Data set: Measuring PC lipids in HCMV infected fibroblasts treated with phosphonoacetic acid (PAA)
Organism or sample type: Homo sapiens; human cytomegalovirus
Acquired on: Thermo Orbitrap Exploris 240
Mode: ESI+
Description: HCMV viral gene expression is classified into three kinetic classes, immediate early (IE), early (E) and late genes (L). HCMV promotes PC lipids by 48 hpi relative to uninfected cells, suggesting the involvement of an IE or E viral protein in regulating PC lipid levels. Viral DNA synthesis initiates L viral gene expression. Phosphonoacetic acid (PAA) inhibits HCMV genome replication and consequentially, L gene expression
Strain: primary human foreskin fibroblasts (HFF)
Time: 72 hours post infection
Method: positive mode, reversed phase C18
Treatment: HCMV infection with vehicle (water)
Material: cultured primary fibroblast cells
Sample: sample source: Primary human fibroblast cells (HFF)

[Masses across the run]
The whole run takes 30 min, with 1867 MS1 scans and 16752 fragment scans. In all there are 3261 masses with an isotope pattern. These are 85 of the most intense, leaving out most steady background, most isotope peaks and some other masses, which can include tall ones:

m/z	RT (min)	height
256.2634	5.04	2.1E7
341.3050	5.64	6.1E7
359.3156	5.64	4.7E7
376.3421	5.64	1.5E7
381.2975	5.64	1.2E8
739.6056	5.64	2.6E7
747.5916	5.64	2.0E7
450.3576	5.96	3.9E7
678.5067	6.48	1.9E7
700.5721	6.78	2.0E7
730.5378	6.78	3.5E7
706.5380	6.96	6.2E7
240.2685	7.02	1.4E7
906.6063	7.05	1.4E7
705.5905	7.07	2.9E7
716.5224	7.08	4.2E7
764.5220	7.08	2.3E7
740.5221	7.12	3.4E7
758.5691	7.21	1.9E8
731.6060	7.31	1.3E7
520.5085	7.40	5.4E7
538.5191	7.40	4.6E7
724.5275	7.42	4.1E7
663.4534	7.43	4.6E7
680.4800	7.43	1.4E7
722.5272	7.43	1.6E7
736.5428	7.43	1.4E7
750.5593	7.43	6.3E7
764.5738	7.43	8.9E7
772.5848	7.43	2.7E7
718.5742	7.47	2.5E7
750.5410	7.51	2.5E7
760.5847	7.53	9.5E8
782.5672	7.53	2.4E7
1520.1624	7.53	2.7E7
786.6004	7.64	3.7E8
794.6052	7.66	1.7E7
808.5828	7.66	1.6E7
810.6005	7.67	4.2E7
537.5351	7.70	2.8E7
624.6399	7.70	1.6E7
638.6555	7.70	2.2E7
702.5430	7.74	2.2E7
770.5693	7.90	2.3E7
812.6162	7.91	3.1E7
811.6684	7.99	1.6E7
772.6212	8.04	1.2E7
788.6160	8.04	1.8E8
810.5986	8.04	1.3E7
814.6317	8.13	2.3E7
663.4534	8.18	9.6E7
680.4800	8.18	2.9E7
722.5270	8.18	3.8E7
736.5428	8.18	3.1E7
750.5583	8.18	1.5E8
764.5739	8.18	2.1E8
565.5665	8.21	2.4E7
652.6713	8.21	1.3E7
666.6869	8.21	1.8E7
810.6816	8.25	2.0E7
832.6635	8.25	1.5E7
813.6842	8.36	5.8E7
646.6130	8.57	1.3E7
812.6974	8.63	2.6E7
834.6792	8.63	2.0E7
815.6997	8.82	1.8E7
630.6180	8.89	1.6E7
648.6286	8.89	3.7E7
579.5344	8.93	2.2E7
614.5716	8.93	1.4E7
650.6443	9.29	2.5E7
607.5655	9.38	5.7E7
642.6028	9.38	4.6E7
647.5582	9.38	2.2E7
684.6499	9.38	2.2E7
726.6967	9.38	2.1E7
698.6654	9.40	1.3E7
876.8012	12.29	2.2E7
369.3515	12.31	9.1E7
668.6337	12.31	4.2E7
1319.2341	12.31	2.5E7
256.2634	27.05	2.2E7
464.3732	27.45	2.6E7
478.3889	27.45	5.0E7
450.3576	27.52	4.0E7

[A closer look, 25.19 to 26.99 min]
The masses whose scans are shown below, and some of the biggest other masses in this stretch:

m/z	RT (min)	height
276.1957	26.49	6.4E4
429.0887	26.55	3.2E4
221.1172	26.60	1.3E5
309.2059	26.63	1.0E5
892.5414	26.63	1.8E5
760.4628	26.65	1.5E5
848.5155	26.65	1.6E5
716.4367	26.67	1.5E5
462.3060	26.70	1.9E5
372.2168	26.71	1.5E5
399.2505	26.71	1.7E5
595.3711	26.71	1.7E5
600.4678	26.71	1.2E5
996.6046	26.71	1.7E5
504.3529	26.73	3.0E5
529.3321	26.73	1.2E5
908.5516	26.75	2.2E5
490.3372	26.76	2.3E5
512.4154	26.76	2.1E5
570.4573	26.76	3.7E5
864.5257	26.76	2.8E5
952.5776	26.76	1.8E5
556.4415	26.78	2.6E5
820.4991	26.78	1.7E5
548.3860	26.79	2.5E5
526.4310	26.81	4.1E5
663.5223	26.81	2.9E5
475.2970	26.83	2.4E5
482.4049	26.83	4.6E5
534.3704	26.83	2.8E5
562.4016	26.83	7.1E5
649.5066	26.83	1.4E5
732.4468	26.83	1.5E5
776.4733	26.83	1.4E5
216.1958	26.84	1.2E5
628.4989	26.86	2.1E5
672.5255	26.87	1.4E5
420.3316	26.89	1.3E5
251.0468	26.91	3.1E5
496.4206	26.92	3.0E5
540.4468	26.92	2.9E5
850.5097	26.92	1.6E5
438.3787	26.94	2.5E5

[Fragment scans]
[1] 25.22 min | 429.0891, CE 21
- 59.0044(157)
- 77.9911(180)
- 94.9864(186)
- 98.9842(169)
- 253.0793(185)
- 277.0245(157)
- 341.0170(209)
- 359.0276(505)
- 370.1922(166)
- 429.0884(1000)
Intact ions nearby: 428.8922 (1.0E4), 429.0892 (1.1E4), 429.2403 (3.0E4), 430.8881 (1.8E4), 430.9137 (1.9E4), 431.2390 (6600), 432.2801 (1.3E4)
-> Likely siloxane background ion. This scan alone may not settle the call. The spectrum may be mixed.

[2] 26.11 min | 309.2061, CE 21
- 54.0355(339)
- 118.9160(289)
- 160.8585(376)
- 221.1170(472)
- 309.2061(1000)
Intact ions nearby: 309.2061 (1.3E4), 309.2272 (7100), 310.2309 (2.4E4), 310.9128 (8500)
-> Best ion formula, uncertain: C18H29O4+.

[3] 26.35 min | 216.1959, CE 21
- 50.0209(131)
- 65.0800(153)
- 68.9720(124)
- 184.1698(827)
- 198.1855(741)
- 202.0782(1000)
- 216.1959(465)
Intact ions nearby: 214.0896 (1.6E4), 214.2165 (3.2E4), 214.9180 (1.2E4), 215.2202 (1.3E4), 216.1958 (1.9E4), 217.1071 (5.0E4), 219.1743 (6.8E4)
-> Composition C12H26NO2+; not identified further.
Annotated peaks:
  216.1959 C12H26NO2+ precursor
  198.1855 C12H24NO+ loss of H2O
  184.1698 C11H22NO+ loss of CH4O

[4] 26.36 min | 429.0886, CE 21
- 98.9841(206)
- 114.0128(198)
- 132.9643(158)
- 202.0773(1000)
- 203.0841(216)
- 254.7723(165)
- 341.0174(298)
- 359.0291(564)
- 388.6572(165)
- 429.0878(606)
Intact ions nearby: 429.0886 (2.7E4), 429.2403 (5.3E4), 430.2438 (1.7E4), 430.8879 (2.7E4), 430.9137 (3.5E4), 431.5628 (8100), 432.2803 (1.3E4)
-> Likely siloxane background ion. This scan alone may not settle the call. The spectrum may be mixed.

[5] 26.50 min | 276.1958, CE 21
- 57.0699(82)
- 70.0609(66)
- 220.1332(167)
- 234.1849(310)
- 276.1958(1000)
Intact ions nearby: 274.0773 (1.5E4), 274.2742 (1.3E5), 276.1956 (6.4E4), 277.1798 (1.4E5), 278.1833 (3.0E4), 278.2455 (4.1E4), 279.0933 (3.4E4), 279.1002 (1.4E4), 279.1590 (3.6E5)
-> Likely formula C17H25NO2 ([M+H]+, ion C17H26NO2+).
Annotated peaks:
  276.1958 C17H26NO2+ precursor
  234.1849 C15H24NO+ loss of C2H2O
  220.1332 C13H18NO2+ loss of C4H8
  57.0699 C4H9+

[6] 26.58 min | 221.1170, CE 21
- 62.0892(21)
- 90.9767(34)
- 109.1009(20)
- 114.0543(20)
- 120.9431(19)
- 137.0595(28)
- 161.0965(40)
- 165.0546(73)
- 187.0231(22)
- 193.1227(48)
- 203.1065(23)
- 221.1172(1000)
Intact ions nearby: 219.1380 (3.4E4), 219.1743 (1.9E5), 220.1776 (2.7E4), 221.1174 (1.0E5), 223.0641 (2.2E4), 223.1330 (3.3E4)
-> Composition C13H17O3+; not identified further.
Annotated peaks:
  221.1172 C13H17O3+ precursor
  203.1065 C13H15O2+ loss of H2O
  193.1227 C12H17O2+ loss of CO
  165.0546 C9H9O3+ loss of C4H8
  161.0965 C11H13O+ loss of C2H4O2
  137.0595 C8H9O2+ loss of C5H8O
  109.1009 C8H13+

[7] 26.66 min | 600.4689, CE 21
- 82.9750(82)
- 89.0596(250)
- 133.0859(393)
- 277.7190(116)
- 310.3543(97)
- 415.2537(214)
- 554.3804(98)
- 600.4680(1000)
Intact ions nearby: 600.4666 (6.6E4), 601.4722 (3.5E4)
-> Likely Polidocanol, CCCCCCCCCCCCOCCOCCOCCOCCOCCOCCOCCOCCOCCO or a close isomer (C30H62O10, [M+NH4]+). Likely class: Organooxygen compounds.
Annotated peaks:
  600.4680 C30H66NO10+ precursor
  415.2537 C18H39O10+
  133.0859 C6H13O3+
  89.0596 C4H9O2+

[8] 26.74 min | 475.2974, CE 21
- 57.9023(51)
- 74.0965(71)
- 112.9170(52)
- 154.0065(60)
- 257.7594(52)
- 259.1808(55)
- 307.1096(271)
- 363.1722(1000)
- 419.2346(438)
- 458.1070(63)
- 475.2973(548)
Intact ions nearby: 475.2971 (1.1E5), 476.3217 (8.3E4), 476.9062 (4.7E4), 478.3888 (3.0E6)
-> Likely formula C28H43O4P ([M+H]+, ion C28H44O4P+). Likely class: Organic phosphoric acids and derivatives.
Candidates for C28H43O4P [M+H]+, with the chance of each:
  bis(2,4-ditert-butylphenyl) hydrogen phosphate, CC(C)(C)c1ccc(OP(=O)(O)Oc2ccc(C(C)(C)C)cc2C(C)(C)C)c(C(C)(C)C)c1 (0.54)
  not listed (0.46)
Annotated peaks:
  475.2973 C28H44O4P+ precursor
  419.2346 C24H36O4P+ loss of C4H8
  363.1722 C20H28O4P+
  307.1096 C16H20O4P+

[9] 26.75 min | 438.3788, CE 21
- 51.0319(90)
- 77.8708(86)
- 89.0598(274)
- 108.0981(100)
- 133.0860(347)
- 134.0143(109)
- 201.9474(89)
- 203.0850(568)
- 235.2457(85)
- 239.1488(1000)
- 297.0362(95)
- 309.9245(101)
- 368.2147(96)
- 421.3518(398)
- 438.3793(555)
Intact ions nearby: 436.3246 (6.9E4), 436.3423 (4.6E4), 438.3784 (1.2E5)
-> Likely formula C23H48O6 ([M+NH4]+, ion C23H52NO6+). Likely class: Organooxygen compounds.
Candidates for C23H48O6 [M+NH4]+, with the chance of each:
  2-[2-[2-[2-(2-tridecoxyethoxy)ethoxy]ethoxy]ethoxy]ethanol, CCCCCCCCCCCCCOCCOCCOCCOCCOCCO (0.21)
  not listed (0.79)
Annotated peaks:
  438.3793 C23H52NO6+ precursor
  421.3518 C23H49O6+ loss of NH3
  239.1488 C10H23O6+

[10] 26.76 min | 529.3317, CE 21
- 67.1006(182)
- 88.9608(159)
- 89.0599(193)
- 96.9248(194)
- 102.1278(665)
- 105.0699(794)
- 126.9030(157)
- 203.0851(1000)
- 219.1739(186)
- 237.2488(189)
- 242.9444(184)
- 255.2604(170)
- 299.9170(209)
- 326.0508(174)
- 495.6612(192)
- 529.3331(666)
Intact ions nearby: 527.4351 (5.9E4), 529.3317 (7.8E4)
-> Unassigned.

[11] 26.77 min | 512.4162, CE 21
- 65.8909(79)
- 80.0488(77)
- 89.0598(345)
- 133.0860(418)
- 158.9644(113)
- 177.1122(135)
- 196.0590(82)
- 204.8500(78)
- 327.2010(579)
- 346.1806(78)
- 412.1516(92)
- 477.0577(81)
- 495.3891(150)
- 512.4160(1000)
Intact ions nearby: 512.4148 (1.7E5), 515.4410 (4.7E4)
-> Likely formula C26H54O8 ([M+NH4]+, ion C26H58NO8+). Likely class: Organooxygen compounds.
Candidates for C26H54O8 [M+NH4]+, with the chance of each:
  Dodecylheptaglycol, CCCCCCCCCCCCOCCOCCOCCOCCOCCOCCOCCO (0.18)
  CCCCCCCCCCC(C)OCCOCCOCCOCCOCCOCCOCCO (in silico) (0.07)
  CCCCCCCC(CCCC)OCCOCCOCCOCCOCCOCCOCCO (0.06)
  not listed (0.69)
Annotated peaks:
  512.4160 C26H58NO8+ precursor
  495.3891 C26H55O8+ loss of NH3
  327.2010 C14H31O8+
  177.1122 C8H17O4+
  133.0860 C6H13O3+
  89.0598 C4H9O2+

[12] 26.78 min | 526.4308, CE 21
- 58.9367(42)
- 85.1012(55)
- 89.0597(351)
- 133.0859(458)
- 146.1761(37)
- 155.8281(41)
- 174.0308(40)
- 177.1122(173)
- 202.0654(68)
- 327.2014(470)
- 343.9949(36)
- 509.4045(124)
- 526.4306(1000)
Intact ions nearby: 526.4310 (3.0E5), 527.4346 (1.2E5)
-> Likely formula C27H56O8 ([M+NH4]+, ion C27H60NO8+). Likely class: Organooxygen compounds.
Candidates for C27H56O8 [M+NH4]+, with the chance of each:
  CCCCCCCCCCCCCOCCOCCOCCOCCOCCOCCOCCO (0.19)
  CCCCCCCCCCCC(C)OCCOCCOCCOCCOCCOCCOCCO (in silico) (0.10)
  not listed (0.71)
Annotated peaks:
  526.4306 C27H60NO8+ precursor
  509.4045 C27H57O8+ loss of NH3
  327.2014 C14H31O8+
  85.1012 C6H13+

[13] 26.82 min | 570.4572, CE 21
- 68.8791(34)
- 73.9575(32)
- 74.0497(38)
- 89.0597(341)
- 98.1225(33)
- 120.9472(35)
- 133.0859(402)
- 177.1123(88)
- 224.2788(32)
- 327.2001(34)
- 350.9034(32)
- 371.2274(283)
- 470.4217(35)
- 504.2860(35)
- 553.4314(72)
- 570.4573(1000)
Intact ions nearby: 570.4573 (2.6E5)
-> Likely formula C29H60O9 ([M+NH4]+, ion C29H64NO9+). Likely class: Organooxygen compounds.
Candidates for C29H60O9 [M+NH4]+, with the chance of each:
  CCCCCCCCCCCC(C)OCCOCCOCCOCCOCCOCCOCCOCCO (0.26)
  CCCCCCCCCCCCCOCCOCCOCCOCCOCCOCCOCCOCCO (0.14)
  CCCCCCCCCCC(CC)OCCOCCOCCOCCOCCOCCOCCOCCO (in silico) (0.04)
  CCCCCCC(CCCCCC)OCCOCCOCCOCCOCCOCCOCCOCCO (in silico) (0.03)
  not listed (0.53)
Annotated peaks:
  570.4573 C29H64NO9+ precursor
  553.4314 C29H61O9+ loss of NH3
  371.2274 C16H35O9+
  177.1123 C8H17O4+
  133.0859 C6H13O3+
  89.0597 C4H9O2+

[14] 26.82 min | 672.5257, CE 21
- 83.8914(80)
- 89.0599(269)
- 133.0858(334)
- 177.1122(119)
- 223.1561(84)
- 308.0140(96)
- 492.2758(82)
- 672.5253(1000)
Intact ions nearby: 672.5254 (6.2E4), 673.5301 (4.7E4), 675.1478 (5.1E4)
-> Composition C34H74NO11+; not identified further. Likely class: Organooxygen compounds.
Annotated peaks:
  672.5253 C34H74NO11+ precursor
  223.1561 C13H21NO2+•
  177.1122 C8H17O4+
  133.0858 C6H13O3+
  89.0599 C4H9O2+

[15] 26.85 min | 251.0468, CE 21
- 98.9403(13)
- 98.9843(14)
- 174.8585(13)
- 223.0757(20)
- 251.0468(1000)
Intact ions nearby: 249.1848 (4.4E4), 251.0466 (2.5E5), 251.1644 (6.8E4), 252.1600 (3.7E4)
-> Likely inorganic or metal-containing ion.

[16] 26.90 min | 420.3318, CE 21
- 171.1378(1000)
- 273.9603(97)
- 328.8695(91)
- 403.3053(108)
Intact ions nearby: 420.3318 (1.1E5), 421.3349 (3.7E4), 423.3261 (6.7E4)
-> Composition C22H46NO6+; not identified further.
Annotated peaks:
  403.3053 C22H43O6+ loss of NH3
  171.1378 C10H19O2+

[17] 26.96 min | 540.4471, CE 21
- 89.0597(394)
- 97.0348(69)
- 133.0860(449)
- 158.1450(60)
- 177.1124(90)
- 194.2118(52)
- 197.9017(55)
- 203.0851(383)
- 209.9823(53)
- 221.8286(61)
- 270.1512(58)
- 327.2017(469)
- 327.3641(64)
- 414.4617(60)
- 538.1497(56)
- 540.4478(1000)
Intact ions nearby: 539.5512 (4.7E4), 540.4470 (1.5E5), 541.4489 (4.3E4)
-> Likely formula C28H58O8 ([M+NH4]+, ion C28H62NO8+). Likely class: Organooxygen compounds.
Candidates for C28H58O8 [M+NH4]+, with the chance of each:
  CCCCCCCCCCCCCCOCCOCCOCCOCCOCCOCCOCCO (0.50)
  not listed (0.50)
Annotated peaks:
  540.4478 C28H62NO8+ precursor
  327.2017 C14H31O8+

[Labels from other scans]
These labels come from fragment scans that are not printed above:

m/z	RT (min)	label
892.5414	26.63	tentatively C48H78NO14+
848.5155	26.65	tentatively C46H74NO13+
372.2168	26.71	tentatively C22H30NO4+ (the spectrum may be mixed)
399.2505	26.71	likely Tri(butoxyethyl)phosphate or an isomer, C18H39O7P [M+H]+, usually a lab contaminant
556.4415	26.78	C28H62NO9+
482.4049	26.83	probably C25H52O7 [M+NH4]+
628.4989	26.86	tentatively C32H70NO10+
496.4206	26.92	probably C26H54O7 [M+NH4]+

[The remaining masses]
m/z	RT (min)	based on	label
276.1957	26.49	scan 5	probably C17H25NO2 [M+H]+
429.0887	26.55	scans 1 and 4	probably a siloxane background ion
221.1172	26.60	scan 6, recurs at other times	C13H17O3+ (perhaps background, or a peak's tail)
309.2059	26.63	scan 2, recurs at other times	tentatively C18H29O4+ (perhaps background, or a peak's tail)
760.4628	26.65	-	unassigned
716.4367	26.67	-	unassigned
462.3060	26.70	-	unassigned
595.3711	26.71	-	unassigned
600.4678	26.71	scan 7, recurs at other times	likely Polidocanol or an isomer, C30H62O10 [M+NH4]+, usually a lab contaminant (perhaps background, or a peak's tail)
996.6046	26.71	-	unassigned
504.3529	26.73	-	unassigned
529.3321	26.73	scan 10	unassigned
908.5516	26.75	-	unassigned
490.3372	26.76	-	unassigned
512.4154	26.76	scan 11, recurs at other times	probably C26H54O8 [M+NH4]+ (perhaps background, or a peak's tail)
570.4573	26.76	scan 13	probably C29H60O9 [M+NH4]+
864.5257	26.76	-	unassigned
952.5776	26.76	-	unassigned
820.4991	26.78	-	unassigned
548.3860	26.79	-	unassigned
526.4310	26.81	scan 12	probably C27H56O8 [M+NH4]+
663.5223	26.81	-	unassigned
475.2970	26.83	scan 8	probably C28H43O4P [M+H]+
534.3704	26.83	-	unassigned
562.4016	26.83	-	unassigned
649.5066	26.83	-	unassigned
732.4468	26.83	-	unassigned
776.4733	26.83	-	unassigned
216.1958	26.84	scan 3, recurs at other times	C12H26NO2+ (perhaps background, or a peak's tail)
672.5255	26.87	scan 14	C34H74NO11+
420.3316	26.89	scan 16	C22H46NO6+
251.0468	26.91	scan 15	probably an inorganic or metal-containing ion
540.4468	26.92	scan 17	probably C28H58O8 [M+NH4]+
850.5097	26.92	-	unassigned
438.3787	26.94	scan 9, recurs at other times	probably C23H48O6 [M+NH4]+ (perhaps background, or a peak's tail)